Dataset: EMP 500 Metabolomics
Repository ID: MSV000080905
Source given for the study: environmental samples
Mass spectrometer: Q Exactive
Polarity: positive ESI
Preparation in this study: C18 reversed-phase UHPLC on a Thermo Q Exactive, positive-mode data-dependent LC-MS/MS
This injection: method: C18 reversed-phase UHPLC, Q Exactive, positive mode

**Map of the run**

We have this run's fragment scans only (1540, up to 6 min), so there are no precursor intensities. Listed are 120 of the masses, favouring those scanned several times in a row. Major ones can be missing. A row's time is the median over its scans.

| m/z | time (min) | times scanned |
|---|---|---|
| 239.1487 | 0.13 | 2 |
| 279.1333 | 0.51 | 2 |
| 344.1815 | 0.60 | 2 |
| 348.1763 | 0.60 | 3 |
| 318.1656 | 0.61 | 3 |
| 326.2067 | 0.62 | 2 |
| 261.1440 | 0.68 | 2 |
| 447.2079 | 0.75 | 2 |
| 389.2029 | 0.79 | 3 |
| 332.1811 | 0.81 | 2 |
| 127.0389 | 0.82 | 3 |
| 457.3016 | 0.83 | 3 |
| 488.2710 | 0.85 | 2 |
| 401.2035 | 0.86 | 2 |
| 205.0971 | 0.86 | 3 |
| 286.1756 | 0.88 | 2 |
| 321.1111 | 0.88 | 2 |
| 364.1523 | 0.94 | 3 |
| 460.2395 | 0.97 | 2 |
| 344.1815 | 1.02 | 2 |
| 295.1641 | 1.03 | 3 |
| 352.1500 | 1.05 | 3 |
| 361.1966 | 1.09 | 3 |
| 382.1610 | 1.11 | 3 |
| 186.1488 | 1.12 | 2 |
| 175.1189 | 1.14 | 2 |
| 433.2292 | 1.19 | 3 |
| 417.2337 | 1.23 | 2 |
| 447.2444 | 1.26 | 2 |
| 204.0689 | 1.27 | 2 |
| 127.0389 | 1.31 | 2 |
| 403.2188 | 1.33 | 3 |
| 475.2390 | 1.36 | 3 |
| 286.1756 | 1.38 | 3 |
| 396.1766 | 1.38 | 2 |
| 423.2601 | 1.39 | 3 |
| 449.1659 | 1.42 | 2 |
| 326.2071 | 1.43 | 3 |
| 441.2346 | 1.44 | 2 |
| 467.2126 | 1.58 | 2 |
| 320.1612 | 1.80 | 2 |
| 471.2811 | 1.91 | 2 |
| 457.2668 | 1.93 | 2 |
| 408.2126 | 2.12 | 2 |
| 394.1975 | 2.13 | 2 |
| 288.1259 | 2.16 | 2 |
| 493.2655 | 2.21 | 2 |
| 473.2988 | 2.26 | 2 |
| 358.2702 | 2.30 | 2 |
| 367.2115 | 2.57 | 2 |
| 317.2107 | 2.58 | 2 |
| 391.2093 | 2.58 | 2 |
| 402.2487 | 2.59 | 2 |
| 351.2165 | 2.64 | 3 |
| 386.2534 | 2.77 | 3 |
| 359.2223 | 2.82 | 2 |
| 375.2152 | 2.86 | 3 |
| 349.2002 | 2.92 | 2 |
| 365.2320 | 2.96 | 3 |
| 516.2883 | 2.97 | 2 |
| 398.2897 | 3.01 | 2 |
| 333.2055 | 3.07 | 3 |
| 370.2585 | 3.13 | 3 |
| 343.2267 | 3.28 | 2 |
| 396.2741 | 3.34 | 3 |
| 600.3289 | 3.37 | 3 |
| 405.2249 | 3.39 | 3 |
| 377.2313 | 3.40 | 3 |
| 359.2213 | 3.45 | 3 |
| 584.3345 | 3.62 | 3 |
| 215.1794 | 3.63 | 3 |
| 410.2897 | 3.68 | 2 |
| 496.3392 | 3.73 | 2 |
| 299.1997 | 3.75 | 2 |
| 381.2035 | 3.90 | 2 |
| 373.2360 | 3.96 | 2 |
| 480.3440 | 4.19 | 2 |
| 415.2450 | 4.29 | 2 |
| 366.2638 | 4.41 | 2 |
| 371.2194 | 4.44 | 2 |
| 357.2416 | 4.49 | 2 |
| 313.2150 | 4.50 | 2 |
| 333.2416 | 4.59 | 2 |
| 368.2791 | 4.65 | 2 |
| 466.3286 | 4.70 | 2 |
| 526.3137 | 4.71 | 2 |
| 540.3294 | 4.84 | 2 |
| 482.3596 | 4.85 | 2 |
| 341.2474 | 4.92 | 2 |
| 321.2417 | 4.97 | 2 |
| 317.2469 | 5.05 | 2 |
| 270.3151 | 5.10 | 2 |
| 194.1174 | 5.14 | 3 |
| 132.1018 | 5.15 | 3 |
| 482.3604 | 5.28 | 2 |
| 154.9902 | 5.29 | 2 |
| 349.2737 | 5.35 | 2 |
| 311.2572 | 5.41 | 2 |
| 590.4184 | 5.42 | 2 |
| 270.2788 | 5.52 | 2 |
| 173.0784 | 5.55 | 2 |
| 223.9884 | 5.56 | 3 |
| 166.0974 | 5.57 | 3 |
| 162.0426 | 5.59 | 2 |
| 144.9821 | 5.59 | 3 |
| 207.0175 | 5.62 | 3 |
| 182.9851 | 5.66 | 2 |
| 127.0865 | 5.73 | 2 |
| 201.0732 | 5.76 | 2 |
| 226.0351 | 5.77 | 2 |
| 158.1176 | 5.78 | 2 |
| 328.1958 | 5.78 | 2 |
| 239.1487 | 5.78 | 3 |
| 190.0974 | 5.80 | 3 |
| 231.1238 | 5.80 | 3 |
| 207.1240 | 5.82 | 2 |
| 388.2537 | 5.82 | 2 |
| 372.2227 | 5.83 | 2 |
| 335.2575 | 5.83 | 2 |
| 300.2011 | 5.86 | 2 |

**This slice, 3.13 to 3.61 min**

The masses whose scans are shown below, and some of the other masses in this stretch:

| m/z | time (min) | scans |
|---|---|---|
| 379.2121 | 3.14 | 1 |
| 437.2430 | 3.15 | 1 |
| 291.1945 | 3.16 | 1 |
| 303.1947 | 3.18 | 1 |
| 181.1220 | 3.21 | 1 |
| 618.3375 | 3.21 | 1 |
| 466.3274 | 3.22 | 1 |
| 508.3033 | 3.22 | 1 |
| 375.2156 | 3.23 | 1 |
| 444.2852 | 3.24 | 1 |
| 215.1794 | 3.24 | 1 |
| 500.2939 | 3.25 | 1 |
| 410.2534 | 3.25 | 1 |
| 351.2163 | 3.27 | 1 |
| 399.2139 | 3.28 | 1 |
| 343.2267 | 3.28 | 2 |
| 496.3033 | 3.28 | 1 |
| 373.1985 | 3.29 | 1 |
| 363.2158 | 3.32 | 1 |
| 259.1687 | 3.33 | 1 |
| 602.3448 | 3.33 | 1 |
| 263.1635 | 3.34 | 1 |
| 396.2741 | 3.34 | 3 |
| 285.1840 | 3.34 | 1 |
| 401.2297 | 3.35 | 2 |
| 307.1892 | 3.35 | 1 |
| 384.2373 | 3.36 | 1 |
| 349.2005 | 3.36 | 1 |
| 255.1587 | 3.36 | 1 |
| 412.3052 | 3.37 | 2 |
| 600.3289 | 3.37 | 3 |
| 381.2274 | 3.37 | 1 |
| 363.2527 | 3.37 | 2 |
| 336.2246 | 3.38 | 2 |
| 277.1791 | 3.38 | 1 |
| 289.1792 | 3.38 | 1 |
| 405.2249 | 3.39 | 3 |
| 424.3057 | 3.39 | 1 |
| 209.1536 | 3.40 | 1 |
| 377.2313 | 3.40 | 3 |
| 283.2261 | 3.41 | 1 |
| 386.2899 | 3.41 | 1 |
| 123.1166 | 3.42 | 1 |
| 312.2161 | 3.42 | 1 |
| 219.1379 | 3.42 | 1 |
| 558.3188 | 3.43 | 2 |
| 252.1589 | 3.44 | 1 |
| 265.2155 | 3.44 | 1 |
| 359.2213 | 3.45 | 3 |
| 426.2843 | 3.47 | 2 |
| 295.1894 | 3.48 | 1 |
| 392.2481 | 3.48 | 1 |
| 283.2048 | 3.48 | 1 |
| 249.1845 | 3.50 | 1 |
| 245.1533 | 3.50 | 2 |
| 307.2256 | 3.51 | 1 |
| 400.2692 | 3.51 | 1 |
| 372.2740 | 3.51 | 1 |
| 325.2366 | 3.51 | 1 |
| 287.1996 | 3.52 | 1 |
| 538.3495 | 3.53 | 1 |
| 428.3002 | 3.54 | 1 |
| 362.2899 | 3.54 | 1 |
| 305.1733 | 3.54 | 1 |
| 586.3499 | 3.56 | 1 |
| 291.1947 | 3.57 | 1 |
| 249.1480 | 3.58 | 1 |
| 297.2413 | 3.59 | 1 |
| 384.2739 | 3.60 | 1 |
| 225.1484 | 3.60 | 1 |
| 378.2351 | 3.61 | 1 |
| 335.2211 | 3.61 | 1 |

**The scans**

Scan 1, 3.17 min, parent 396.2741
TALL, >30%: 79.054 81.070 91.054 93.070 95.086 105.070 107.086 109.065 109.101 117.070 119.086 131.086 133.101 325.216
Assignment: Likely formula C22H34O5 ([M+NH4]+, ion C22H38NO5+).
Assigned peaks:
- 79.054 C6H7+
- 81.070 C6H9+
- 91.054 C7H7+
- 93.070 C7H9+
- 95.086 C7H11+
- 105.070 C8H9+
- 107.086 C8H11+
- 109.065 C7H9O+
- 109.101 C8H13+
- 117.070 C9H9+
- 119.086 C9H11+
- 131.086 C10H11+
- 133.101 C10H13+
- 325.216 C22H29O2+
Possible structures for C22H34O5 [M+NH4]+ (probability):
- CC(=O)OCC1=CC(=O)CC2C1(C)CCC(C)C2(C)CCC(C)CC(=O)O (0.11)
- other (0.89)

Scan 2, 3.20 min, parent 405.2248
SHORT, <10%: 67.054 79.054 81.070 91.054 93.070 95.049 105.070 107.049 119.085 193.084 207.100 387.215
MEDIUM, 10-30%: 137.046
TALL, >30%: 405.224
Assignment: Neutral losses: H2O to 387.215. Small ions: 137.046 C5H5N4O+, 119.085 C9H11+, 107.049 C7H7O+, 105.070 C8H9+, 93.070 C7H9+, 91.054 C7H7+, 81.070 C6H9+, 79.054 C6H7+, 67.054 C5H7+. Possible markers: 91.054 (benzyl or tropylium). Tentative formulas, best first: C19H29N6O4+ 0.19. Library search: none.

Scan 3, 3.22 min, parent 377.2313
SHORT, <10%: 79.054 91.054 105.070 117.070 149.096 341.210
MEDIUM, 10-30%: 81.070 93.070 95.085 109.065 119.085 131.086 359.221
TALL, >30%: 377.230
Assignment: Level 3: related to the [M+H]+ ion of 7-hydroxy-1,4a-dimethyl-9-oxo-7-propan-2-yl-2,3,4,4b,5,6,10,10a-octahydrophenanthrene-1-carboxylic acid, CC(C)C1(O)C=C2C(=O)CC3C(C)(C(=O)O)CCCC3(C)C2CC1, with +C2H2O (+42.0106 Da). That gives C22H32O5 ([M+H]+). The link is tentative.
Assigned peaks:
- 79.054 C6H7+
- 81.070 C6H9+
- 91.054 C7H7+
- 93.070 C7H9+
- 95.085 C7H11+
- 105.070 C8H9+
- 109.065 C7H9O+
- 117.070 C9H9+
- 119.085 C9H11+
- 131.086 C10H11+
- 149.096 C10H13O+
- 377.230 C22H33O5+ precursor

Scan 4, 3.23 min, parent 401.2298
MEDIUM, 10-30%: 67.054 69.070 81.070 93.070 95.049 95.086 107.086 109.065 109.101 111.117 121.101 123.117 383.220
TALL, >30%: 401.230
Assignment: Appears at about the same time as scan 1, and the two masses fit one molecule, C22H34O5, as [M+NH4]+ there and [M+Na]+ here. The ion is then C22H34NaO5+.
Assigned peaks:
- 67.054 C5H7+
- 69.070 C5H9+
- 81.070 C6H9+
- 93.070 C7H9+
- 95.049 C6H7O+
- 95.086 C7H11+
- 107.086 C8H11+
- 109.065 C7H9O+
- 109.101 C8H13+
- 111.117 C8H15+
- 121.101 C9H13+
- 123.117 C9H15+
- 383.220 C22H32NaO4+ (loss of H2O)
- 401.230 C22H34NaO5+ precursor

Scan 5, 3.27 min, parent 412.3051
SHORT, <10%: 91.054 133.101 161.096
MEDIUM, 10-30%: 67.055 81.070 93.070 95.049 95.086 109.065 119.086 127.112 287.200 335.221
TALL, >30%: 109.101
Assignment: Ion formula probably C23H42NO5+.
Assigned peaks:
- 67.055 C5H7+
- 81.070 C6H9+
- 91.054 C7H7+
- 93.070 C7H9+
- 95.049 C6H7O+
- 95.086 C7H11+
- 109.065 C7H9O+
- 109.101 C8H13+
- 119.086 C9H11+
- 127.112 C8H15O+
- 133.101 C10H13+
- 161.096 C11H13O+
- 335.221 C20H31O4+
Possible structures for C23H38O5 [M+NH4]+ (probability):
- Gemeprost, CCCCC(C)(C)C(O)C=CC1C(O)CC(=O)C1CCCCC=CC(=O)OC (0.25)
- Butaprost (free acid), CCCC1(C(O)CC=CC2C(O)CC(=O)C2CCCCCCC(=O)O)CCC1 (0.11)
- other (0.64)

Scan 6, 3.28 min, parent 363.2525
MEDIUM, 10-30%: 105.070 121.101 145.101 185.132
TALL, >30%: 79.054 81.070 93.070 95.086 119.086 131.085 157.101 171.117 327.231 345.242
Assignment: Composition C22H35O4+; not identified further.
Assigned peaks:
- 79.054 C6H7+
- 81.070 C6H9+
- 93.070 C7H9+
- 95.086 C7H11+
- 105.070 C8H9+
- 119.086 C9H11+
- 121.101 C9H13+
- 131.085 C10H11+
- 145.101 C11H13+
- 157.101 C12H13+
- 171.117 C13H15+
- 185.132 C14H17+
- 327.231 C22H31O2+ (loss of 2 H2O)
- 345.242 C22H33O3+ (loss of H2O)

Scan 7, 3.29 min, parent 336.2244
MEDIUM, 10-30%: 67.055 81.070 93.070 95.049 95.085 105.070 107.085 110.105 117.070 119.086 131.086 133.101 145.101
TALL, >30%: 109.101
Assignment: Small ions: 133.101 C10H13+, 131.086 C10H11+, 119.086 C9H11+, 117.070 C9H9+, 109.101 C8H13+, 107.085 C8H11+, 105.070 C8H9+, 95.085 C7H11+, 93.070 C7H9+, 81.070 C6H9+, 67.055 C5H7+. Formula: undetermined. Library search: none.

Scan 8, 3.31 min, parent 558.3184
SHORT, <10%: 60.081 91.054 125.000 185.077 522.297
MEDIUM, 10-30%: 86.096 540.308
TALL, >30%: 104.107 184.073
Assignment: Tentatively the lipid LPC 20:5;O (C28H48NO8P, [M+H]+).
Assigned peaks:
- 60.081 C3H10N+
- 86.096 C5H12N+
- 104.107 C5H14NO+
- 125.000 C2H6O4P+
- 184.073 C5H15NO4P+
- 540.308 C28H47NO7P+ (loss of H2O)

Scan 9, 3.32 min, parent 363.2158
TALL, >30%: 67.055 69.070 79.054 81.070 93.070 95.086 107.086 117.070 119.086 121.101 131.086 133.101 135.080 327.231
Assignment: Composition C21H31O5+; not identified further. This scan alone may not settle the call.
Assigned peaks:
- 67.055 C5H7+
- 69.070 C5H9+
- 79.054 C6H7+
- 81.070 C6H9+
- 93.070 C7H9+
- 95.086 C7H11+
- 107.086 C8H11+
- 117.070 C9H9+
- 119.086 C9H11+
- 121.101 C9H13+
- 131.086 C10H11+
- 133.101 C10H13+
- 135.080 C9H11O+

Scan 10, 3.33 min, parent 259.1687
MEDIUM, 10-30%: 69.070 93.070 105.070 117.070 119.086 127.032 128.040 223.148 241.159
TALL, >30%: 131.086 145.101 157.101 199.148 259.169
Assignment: Composition C17H23O2+; not identified further.
Assigned peaks:
- 69.070 C5H9+
- 93.070 C7H9+
- 105.070 C8H9+
- 117.070 C9H9+
- 119.086 C9H11+
- 131.086 C10H11+
- 145.101 C11H13+
- 157.101 C12H13+
- 199.148 C15H19+ (loss of C2H4O2)
- 223.148 C17H19+ (loss of 2 H2O)
- 241.159 C17H21O+ (loss of H2O)
- 259.169 C17H23O2+ precursor

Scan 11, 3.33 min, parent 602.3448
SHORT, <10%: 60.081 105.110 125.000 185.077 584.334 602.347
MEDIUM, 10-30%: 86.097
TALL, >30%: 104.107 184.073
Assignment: Probably PC 22:4;O, C30H52NO9P, as [M+H]+.
Assigned peaks:
- 60.081 C3H10N+
- 86.097 C5H12N+
- 104.107 C5H14NO+
- 125.000 C2H6O4P+
- 184.073 C5H15NO4P+
- 602.347 C30H53NO9P+ precursor

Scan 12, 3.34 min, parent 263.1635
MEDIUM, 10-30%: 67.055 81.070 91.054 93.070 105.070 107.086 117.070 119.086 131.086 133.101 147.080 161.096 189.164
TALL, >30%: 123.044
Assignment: Precursor ion composition C16H23O3+; no structure assigned.
Assigned peaks:
- 67.055 C5H7+
- 81.070 C6H9+
- 91.054 C7H7+
- 93.070 C7H9+
- 105.070 C8H9+
- 107.086 C8H11+
- 117.070 C9H9+
- 119.086 C9H11+
- 123.044 C7H7O2+
- 131.086 C10H11+
- 133.101 C10H13+
- 147.080 C10H11O+
- 161.096 C11H13O+
- 189.164 C14H21+ (loss of C2H2O3)

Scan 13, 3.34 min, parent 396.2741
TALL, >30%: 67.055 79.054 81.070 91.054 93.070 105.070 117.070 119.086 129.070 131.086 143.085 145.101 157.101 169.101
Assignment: Likely formula C22H34O5 ([M+NH4]+, ion C22H38NO5+).
Assigned peaks:
- 67.055 C5H7+
- 79.054 C6H7+
- 81.070 C6H9+
- 91.054 C7H7+
- 93.070 C7H9+
- 105.070 C8H9+
- 117.070 C9H9+
- 119.086 C9H11+
- 129.070 C10H9+
- 131.086 C10H11+
- 143.085 C11H11+
- 145.101 C11H13+
- 157.101 C12H13+
- 169.101 C13H13+

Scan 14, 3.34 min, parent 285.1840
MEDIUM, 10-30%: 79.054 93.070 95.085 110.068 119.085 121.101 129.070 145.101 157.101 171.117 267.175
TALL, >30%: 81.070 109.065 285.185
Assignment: Composition C19H25O2+; not identified further.
Assigned peaks:
- 79.054 C6H7+
- 81.070 C6H9+
- 93.070 C7H9+
- 95.085 C7H11+
- 109.065 C7H9O+
- 119.085 C9H11+
- 121.101 C9H13+
- 129.070 C10H9+
- 145.101 C11H13+
- 157.101 C12H13+
- 171.117 C13H15+
- 267.175 C19H23O+ (loss of H2O)
- 285.185 C19H25O2+ precursor

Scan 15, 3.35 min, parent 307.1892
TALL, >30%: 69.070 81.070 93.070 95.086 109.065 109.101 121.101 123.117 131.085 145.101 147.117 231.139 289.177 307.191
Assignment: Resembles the [M+H-H2O]+ spectrum of FA 18:3;O2 (m/z 293.2111); the precursor differs by +O -H2. That gives C18H27O4+. Treat the relationship as a lead only.
Assigned peaks:
- 69.070 C5H9+
- 81.070 C6H9+
- 93.070 C7H9+
- 95.086 C7H11+
- 109.065 C7H9O+
- 109.101 C8H13+
- 121.101 C9H13+
- 123.117 C9H15+
- 131.085 C10H11+
- 145.101 C11H13+
- 147.117 C11H15+
- 307.191 C18H27O4+ precursor

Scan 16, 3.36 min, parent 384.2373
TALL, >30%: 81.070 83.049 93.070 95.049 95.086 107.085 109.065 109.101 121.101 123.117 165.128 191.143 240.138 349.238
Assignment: Likely formula C20H30O6 ([M+NH4]+, ion C20H34NO6+).
Assigned peaks:
- 81.070 C6H9+
- 83.049 C5H7O+
- 93.070 C7H9+
- 95.049 C6H7O+
- 95.086 C7H11+
- 107.085 C8H11+
- 109.065 C7H9O+
- 109.101 C8H13+
- 121.101 C9H13+
- 123.117 C9H15+
- 165.128 C11H17O+
- 191.143 C13H19O+

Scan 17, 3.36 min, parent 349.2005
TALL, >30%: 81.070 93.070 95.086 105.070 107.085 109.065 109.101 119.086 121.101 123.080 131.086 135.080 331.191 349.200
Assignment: Composition C20H29O5+; not identified further. This scan alone may not settle the call.
Assigned peaks:
- 81.070 C6H9+
- 93.070 C7H9+
- 95.086 C7H11+
- 105.070 C8H9+
- 107.085 C8H11+
- 109.065 C7H9O+
- 109.101 C8H13+
- 119.086 C9H11+
- 121.101 C9H13+
- 123.080 C8H11O+
- 131.086 C10H11+
- 135.080 C9H11O+
- 331.191 C20H27O4+ (loss of H2O)
- 349.200 C20H29O5+ precursor

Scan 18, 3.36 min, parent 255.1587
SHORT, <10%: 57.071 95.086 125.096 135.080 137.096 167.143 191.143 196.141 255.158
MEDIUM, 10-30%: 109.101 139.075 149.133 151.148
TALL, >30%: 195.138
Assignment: Likely formula C14H22O4 ([M+H]+, ion C14H23O4+).
Assigned peaks:
- 95.086 C7H11+
- 109.101 C8H13+
- 125.096 C8H13O+
- 137.096 C9H13O+
- 139.075 C8H11O2+
- 149.133 C11H17+
- 151.148 C11H19+
- 167.143 C11H19O+ (loss of C3H4O3)
- 191.143 C13H19O+ (loss of CH2O2 + H2O)
- 195.138 C12H19O2+ (loss of C2H4O2)
- 255.158 C14H23O4+ precursor

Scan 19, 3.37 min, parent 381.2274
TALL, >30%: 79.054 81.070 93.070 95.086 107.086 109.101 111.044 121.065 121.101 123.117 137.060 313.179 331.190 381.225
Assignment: Composition C21H33O6+; not identified further.
Assigned peaks:
- 79.054 C6H7+
- 81.070 C6H9+
- 93.070 C7H9+
- 95.086 C7H11+
- 107.086 C8H11+
- 109.101 C8H13+
- 111.044 C6H7O2+
- 121.065 C8H9O+
- 121.101 C9H13+
- 123.117 C9H15+
- 137.060 C8H9O2+
- 313.179 C20H25O3+
- 331.190 C20H27O4+
- 381.225 C21H33O6+ precursor

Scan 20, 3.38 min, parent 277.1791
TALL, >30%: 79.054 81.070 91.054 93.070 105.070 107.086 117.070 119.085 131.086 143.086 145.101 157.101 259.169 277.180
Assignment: Composition C17H25O3+; not identified further.
Assigned peaks:
- 79.054 C6H7+
- 81.070 C6H9+
- 91.054 C7H7+
- 93.070 C7H9+
- 105.070 C8H9+
- 107.086 C8H11+
- 117.070 C9H9+
- 119.085 C9H11+
- 131.086 C10H11+
- 143.086 C11H11+
- 145.101 C11H13+
- 157.101 C12H13+
- 259.169 C17H23O2+ (loss of H2O)
- 277.180 C17H25O3+ precursor

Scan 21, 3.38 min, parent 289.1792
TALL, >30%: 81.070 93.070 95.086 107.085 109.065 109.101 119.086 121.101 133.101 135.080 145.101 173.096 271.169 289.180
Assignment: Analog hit: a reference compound | CC(=O)OCC(=CC(=O)O)CCC1=C(C)CC(=O)C2C(C)(C)CCCC12C | [M+H]+ | delta -88.0524 | -C4H8O2. That gives C18H24O3 ([M+H]+). Treat the relationship as a lead only.
Assigned peaks:
- 81.070 C6H9+
- 93.070 C7H9+
- 95.086 C7H11+
- 107.085 C8H11+
- 109.065 C7H9O+
- 109.101 C8H13+
- 119.086 C9H11+
- 121.101 C9H13+
- 133.101 C10H13+
- 135.080 C9H11O+
- 145.101 C11H13+
- 173.096 C12H13O+
- 289.180 C18H25O3+ precursor

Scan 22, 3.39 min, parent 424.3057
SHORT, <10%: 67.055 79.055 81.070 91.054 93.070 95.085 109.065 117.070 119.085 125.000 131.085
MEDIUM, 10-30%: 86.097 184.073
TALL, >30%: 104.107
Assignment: Ion formula probably C24H42NO5+. This scan alone may not settle the call.
Assigned peaks:
- 67.055 C5H7+
- 79.055 C6H7+
- 81.070 C6H9+
- 86.097 C5H12N+
- 91.054 C7H7+
- 93.070 C7H9+
- 95.085 C7H11+
- 104.107 C5H14NO+
- 109.065 C7H9O+
- 117.070 C9H9+
- 119.085 C9H11+
- 131.085 C10H11+

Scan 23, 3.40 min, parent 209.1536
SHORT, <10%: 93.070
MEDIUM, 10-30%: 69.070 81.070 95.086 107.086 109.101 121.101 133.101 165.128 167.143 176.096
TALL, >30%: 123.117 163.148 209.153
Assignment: Composition C13H21O2+; not identified further.
Assigned peaks:
- 69.070 C5H9+
- 81.070 C6H9+
- 93.070 C7H9+
- 95.086 C7H11+
- 107.086 C8H11+
- 109.101 C8H13+
- 121.101 C9H13+ (loss of C4H8O2)
- 123.117 C9H15+ (loss of C4H6O2)
- 133.101 C10H13+ (loss of C3H8O2)
- 163.148 C12H19+ (loss of CH2O2)
- 165.128 C11H17O+ (loss of C2H4O)
- 167.143 C11H19O+ (loss of C2H2O)
- 209.153 C13H21O2+ precursor

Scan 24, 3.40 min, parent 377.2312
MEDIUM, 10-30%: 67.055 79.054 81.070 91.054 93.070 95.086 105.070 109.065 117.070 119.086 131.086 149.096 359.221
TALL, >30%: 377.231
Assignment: Level 3: related to the [M+H]+ ion of 7-hydroxy-1,4a-dimethyl-9-oxo-7-propan-2-yl-2,3,4,4b,5,6,10,10a-octahydrophenanthrene-1-carboxylic acid, CC(C)C1(O)C=C2C(=O)CC3C(C)(C(=O)O)CCCC3(C)C2CC1, with +C2H2O (+42.0106 Da). So [M+H]+ of C22H32O5. The scaffold is a hypothesis.
Assigned peaks:
- 67.055 C5H7+
- 79.054 C6H7+
- 81.070 C6H9+
- 91.054 C7H7+
- 93.070 C7H9+
- 95.086 C7H11+
- 105.070 C8H9+
- 109.065 C7H9O+
- 117.070 C9H9+
- 119.086 C9H11+
- 131.086 C10H11+
- 149.096 C10H13O+
- 377.231 C22H33O5+ precursor

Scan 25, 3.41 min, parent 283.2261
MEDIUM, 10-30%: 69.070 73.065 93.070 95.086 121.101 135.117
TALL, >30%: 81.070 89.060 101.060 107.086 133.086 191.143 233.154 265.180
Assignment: Ion formula probably C17H31O3+.
Assigned peaks:
- 69.070 C5H9+
- 73.065 C4H9O+
- 81.070 C6H9+
- 93.070 C7H9+
- 95.086 C7H11+
- 101.060 C5H9O2+
- 107.086 C8H11+
- 121.101 C9H13+
- 135.117 C10H15+

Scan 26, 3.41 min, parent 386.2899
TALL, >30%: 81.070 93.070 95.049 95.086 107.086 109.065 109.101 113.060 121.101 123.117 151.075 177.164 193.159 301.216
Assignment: Likely formula C21H36O5 ([M+NH4]+, ion C21H40NO5+).
Assigned peaks:
- 81.070 C6H9+
- 93.070 C7H9+
- 95.049 C6H7O+
- 95.086 C7H11+
- 107.086 C8H11+
- 109.065 C7H9O+
- 109.101 C8H13+
- 113.060 C6H9O2+
- 121.101 C9H13+
- 123.117 C9H15+
- 151.075 C9H11O2+
- 177.164 C13H21+
- 193.159 C13H21O+
- 301.216 C20H29O2+

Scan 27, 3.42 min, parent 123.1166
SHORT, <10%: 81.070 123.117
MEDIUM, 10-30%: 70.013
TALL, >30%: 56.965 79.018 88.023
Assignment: Ion formula probably C9H15+. Some main peaks are unassigned, so the spectrum may be mixed.

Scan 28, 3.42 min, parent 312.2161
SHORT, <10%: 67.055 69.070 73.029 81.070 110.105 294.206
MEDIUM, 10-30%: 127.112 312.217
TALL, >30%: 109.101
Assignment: Composition C17H30NO4+; not identified further.
Assigned peaks:
- 67.055 C5H7+
- 109.101 C8H13+
- 127.112 C8H15O+
- 312.217 C17H30NO4+ precursor

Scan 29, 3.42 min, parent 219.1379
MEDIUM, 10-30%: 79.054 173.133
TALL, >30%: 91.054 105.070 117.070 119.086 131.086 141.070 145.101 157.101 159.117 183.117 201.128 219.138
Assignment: Composition C14H19O2+; not identified further.
Assigned peaks:
- 79.054 C6H7+
- 91.054 C7H7+
- 105.070 C8H9+
- 117.070 C9H9+
- 119.086 C9H11+
- 131.086 C10H11+ (loss of C4H8O2)
- 141.070 C11H9+
- 145.101 C11H13+ (loss of C3H6O2)
- 157.101 C12H13+ (loss of C2H6O2)
- 159.117 C12H15+ (loss of C2H4O2)
- 173.133 C13H17+ (loss of CH2O2)
- 183.117 C14H15+ (loss of 2 H2O)
- 201.128 C14H17O+ (loss of H2O)
- 219.138 C14H19O2+ precursor

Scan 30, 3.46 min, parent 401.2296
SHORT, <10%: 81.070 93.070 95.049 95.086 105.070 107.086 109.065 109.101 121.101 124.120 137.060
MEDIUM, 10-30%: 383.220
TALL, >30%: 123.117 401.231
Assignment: This mass peaks at the same time as that of scan 1, and together they fit one molecule, C22H34O5, as [M+NH4]+ there and [M+Na]+ here. That would make the ion C22H34NaO5+.
Assigned peaks:
- 81.070 C6H9+
- 93.070 C7H9+
- 95.049 C6H7O+
- 95.086 C7H11+
- 105.070 C8H9+
- 107.086 C8H11+
- 109.065 C7H9O+
- 109.101 C8H13+
- 121.101 C9H13+
- 123.117 C9H15+
- 137.060 C8H9O2+
- 383.220 C22H32NaO4+ (loss of H2O)
- 401.231 C22H34NaO5+ precursor

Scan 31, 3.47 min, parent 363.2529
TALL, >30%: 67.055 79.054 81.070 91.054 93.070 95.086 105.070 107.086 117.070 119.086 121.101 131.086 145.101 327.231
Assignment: Composition C22H35O4+; not identified further.
Assigned peaks:
- 67.055 C5H7+
- 79.054 C6H7+
- 81.070 C6H9+
- 91.054 C7H7+
- 93.070 C7H9+
- 95.086 C7H11+
- 105.070 C8H9+
- 107.086 C8H11+
- 117.070 C9H9+
- 119.086 C9H11+
- 121.101 C9H13+
- 131.086 C10H11+
- 145.101 C11H13+
- 327.231 C22H31O2+ (loss of 2 H2O)

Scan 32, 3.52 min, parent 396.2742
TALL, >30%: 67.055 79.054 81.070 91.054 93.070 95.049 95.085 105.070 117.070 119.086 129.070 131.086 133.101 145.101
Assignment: Likely formula C22H34O5 ([M+NH4]+, ion C22H38NO5+).
Assigned peaks:
- 67.055 C5H7+
- 79.054 C6H7+
- 81.070 C6H9+
- 91.054 C7H7+
- 93.070 C7H9+
- 95.049 C6H7O+
- 95.085 C7H11+
- 105.070 C8H9+
- 117.070 C9H9+
- 119.086 C9H11+
- 129.070 C10H9+
- 131.086 C10H11+
- 133.101 C10H13+
- 145.101 C11H13+
Possible structures for C22H34O5 [M+NH4]+ (probability):
- CC(=O)OCC1=CC(=O)CC2C1(C)CCC(C)C2(C)CCC(C)CC(=O)O (0.11)
- other (0.89)

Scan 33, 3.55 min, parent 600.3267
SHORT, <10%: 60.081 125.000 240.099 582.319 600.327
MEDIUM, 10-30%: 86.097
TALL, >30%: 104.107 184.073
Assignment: Likely formula C30H50NO9P ([M+H]+, ion C30H51NO9P+). Class: Glycerophospholipids.
Assigned peaks:
- 60.081 C3H10N+
- 86.097 C5H12N+
- 104.107 C5H14NO+
- 125.000 C2H6O4P+
- 184.073 C5H15NO4P+
- 600.327 C30H51NO9P+ precursor

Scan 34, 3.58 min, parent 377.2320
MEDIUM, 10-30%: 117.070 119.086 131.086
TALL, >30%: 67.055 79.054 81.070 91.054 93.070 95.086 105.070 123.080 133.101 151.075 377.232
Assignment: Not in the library, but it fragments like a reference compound (CC1C2=CC(=O)OC2(O)CC2C1C(O)CC1C(C)(CO)CCCC21C) offset by +26.0157 = +C2H2. Formula C22H32O5, [M+H]+. Reads as C2H2 more (two carbons and a double bond). The scaffold is a hypothesis.
Assigned peaks:
- 67.055 C5H7+
- 79.054 C6H7+
- 81.070 C6H9+
- 91.054 C7H7+
- 93.070 C7H9+
- 95.086 C7H11+
- 105.070 C8H9+
- 117.070 C9H9+
- 119.086 C9H11+
- 123.080 C8H11O+
- 131.086 C10H11+
- 133.101 C10H13+
- 151.075 C9H11O2+
- 377.232 C22H33O5+ precursor

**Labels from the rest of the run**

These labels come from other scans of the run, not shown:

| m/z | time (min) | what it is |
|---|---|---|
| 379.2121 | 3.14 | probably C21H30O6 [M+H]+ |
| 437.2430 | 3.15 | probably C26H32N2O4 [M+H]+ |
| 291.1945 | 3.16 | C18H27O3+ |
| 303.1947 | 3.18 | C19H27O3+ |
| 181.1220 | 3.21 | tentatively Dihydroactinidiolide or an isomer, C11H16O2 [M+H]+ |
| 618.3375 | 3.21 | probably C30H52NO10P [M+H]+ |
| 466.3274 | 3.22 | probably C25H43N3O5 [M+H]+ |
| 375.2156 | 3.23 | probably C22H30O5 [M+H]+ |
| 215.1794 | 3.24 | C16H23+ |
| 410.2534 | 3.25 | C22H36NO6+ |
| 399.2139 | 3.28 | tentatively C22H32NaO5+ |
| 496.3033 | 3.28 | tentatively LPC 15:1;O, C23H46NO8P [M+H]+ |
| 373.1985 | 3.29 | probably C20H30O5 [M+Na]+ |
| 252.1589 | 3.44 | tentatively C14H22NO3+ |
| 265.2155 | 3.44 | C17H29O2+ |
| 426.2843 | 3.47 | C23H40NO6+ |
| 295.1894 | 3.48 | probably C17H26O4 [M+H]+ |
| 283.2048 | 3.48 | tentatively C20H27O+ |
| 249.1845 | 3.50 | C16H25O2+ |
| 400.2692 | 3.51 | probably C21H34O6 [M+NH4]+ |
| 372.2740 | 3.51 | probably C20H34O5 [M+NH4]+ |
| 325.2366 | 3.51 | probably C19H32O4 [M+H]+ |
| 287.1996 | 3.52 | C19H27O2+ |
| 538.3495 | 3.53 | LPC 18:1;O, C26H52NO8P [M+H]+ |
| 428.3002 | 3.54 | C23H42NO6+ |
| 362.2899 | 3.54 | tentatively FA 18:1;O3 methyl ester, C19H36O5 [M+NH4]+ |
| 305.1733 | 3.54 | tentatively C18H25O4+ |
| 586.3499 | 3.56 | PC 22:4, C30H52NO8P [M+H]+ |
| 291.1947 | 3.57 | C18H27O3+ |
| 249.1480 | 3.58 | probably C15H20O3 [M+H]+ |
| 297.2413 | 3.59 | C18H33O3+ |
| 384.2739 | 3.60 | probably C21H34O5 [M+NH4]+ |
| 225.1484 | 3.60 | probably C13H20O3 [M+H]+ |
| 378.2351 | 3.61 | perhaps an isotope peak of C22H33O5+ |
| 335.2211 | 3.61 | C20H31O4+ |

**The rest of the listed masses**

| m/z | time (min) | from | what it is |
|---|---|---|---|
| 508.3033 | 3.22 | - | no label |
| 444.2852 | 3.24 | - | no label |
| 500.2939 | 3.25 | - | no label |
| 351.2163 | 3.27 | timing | probably [M+H]+ of the molecule that gives 373.1985 (C20H30O5) |
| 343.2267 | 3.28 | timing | probably [M+H-2H2O]+ of the molecule that gives 396.2741 (C22H34O5) |
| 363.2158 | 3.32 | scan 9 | probably C21H31O5+ |
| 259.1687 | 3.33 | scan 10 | C17H23O2+ |
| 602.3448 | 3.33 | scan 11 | likely PC 22:4;O, C30H52NO9P [M+H]+ |
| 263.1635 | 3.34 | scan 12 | C16H23O3+ |
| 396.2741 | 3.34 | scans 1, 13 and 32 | probably C22H34O5 [M+NH4]+ |
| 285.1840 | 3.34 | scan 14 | C19H25O2+ |
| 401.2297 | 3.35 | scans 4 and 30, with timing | probably [M+Na]+ of the molecule that gives 396.2741 (C22H34O5) |
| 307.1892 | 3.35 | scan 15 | C18H27O4+ |
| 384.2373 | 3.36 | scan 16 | probably C20H30O6 [M+NH4]+ |
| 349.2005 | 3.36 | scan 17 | probably C20H29O5+ |
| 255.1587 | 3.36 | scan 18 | probably C14H22O4 [M+H]+ |
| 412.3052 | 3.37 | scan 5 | tentatively C23H42NO5+ |
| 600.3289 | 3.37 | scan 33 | probably C30H50NO9P [M+H]+ |
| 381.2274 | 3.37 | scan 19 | C21H33O6+ |
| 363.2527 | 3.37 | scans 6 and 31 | C22H35O4+ |
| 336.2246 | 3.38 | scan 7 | no label |
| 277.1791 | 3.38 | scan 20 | C17H25O3+ |
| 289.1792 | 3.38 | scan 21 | probably C18H24O3 [M+H]+ |
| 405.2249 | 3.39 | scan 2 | no label |
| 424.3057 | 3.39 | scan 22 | tentatively C24H42NO5+ |
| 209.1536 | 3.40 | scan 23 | C13H21O2+ |
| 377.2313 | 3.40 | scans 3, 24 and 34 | probably C22H32O5 [M+H]+ |
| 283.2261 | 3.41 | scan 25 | tentatively C17H31O3+ |
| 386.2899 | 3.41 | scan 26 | probably C21H36O5 [M+NH4]+ |
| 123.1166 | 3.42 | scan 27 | tentatively C9H15+ (the spectrum may be mixed) |
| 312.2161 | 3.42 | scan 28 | C17H30NO4+ |
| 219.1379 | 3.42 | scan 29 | C14H19O2+ |
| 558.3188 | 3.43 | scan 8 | tentatively LPC 20:5;O, C28H48NO8P [M+H]+ |
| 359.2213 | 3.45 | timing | probably [M+H-H2O]+ of the molecule that gives 377.2313 (C22H32O5) |
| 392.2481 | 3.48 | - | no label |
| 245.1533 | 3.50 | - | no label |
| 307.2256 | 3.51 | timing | probably [M+H-H2O]+ of the molecule that gives 325.2366 (C19H32O4) |

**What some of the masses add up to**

- At 3.29 min, 2 masses probably come from one molecule, C20H30O5: 373.1985 [M+Na]+ and 351.2163 [M+H]+.
- At 3.34 min, 3 masses probably come from one molecule, C22H34O5: 396.2741 [M+NH4]+, 401.2297 [M+Na]+ and 343.2267 [M+H-2H2O]+.
- At 3.40 min, 2 masses probably come from one molecule, C22H32O5: 377.2313 [M+H]+ and 359.2213 [M+H-H2O]+.
- At 3.51 min, 2 masses probably come from one molecule, C19H32O4: 325.2366 [M+H]+ and 307.2256 [M+H-H2O]+.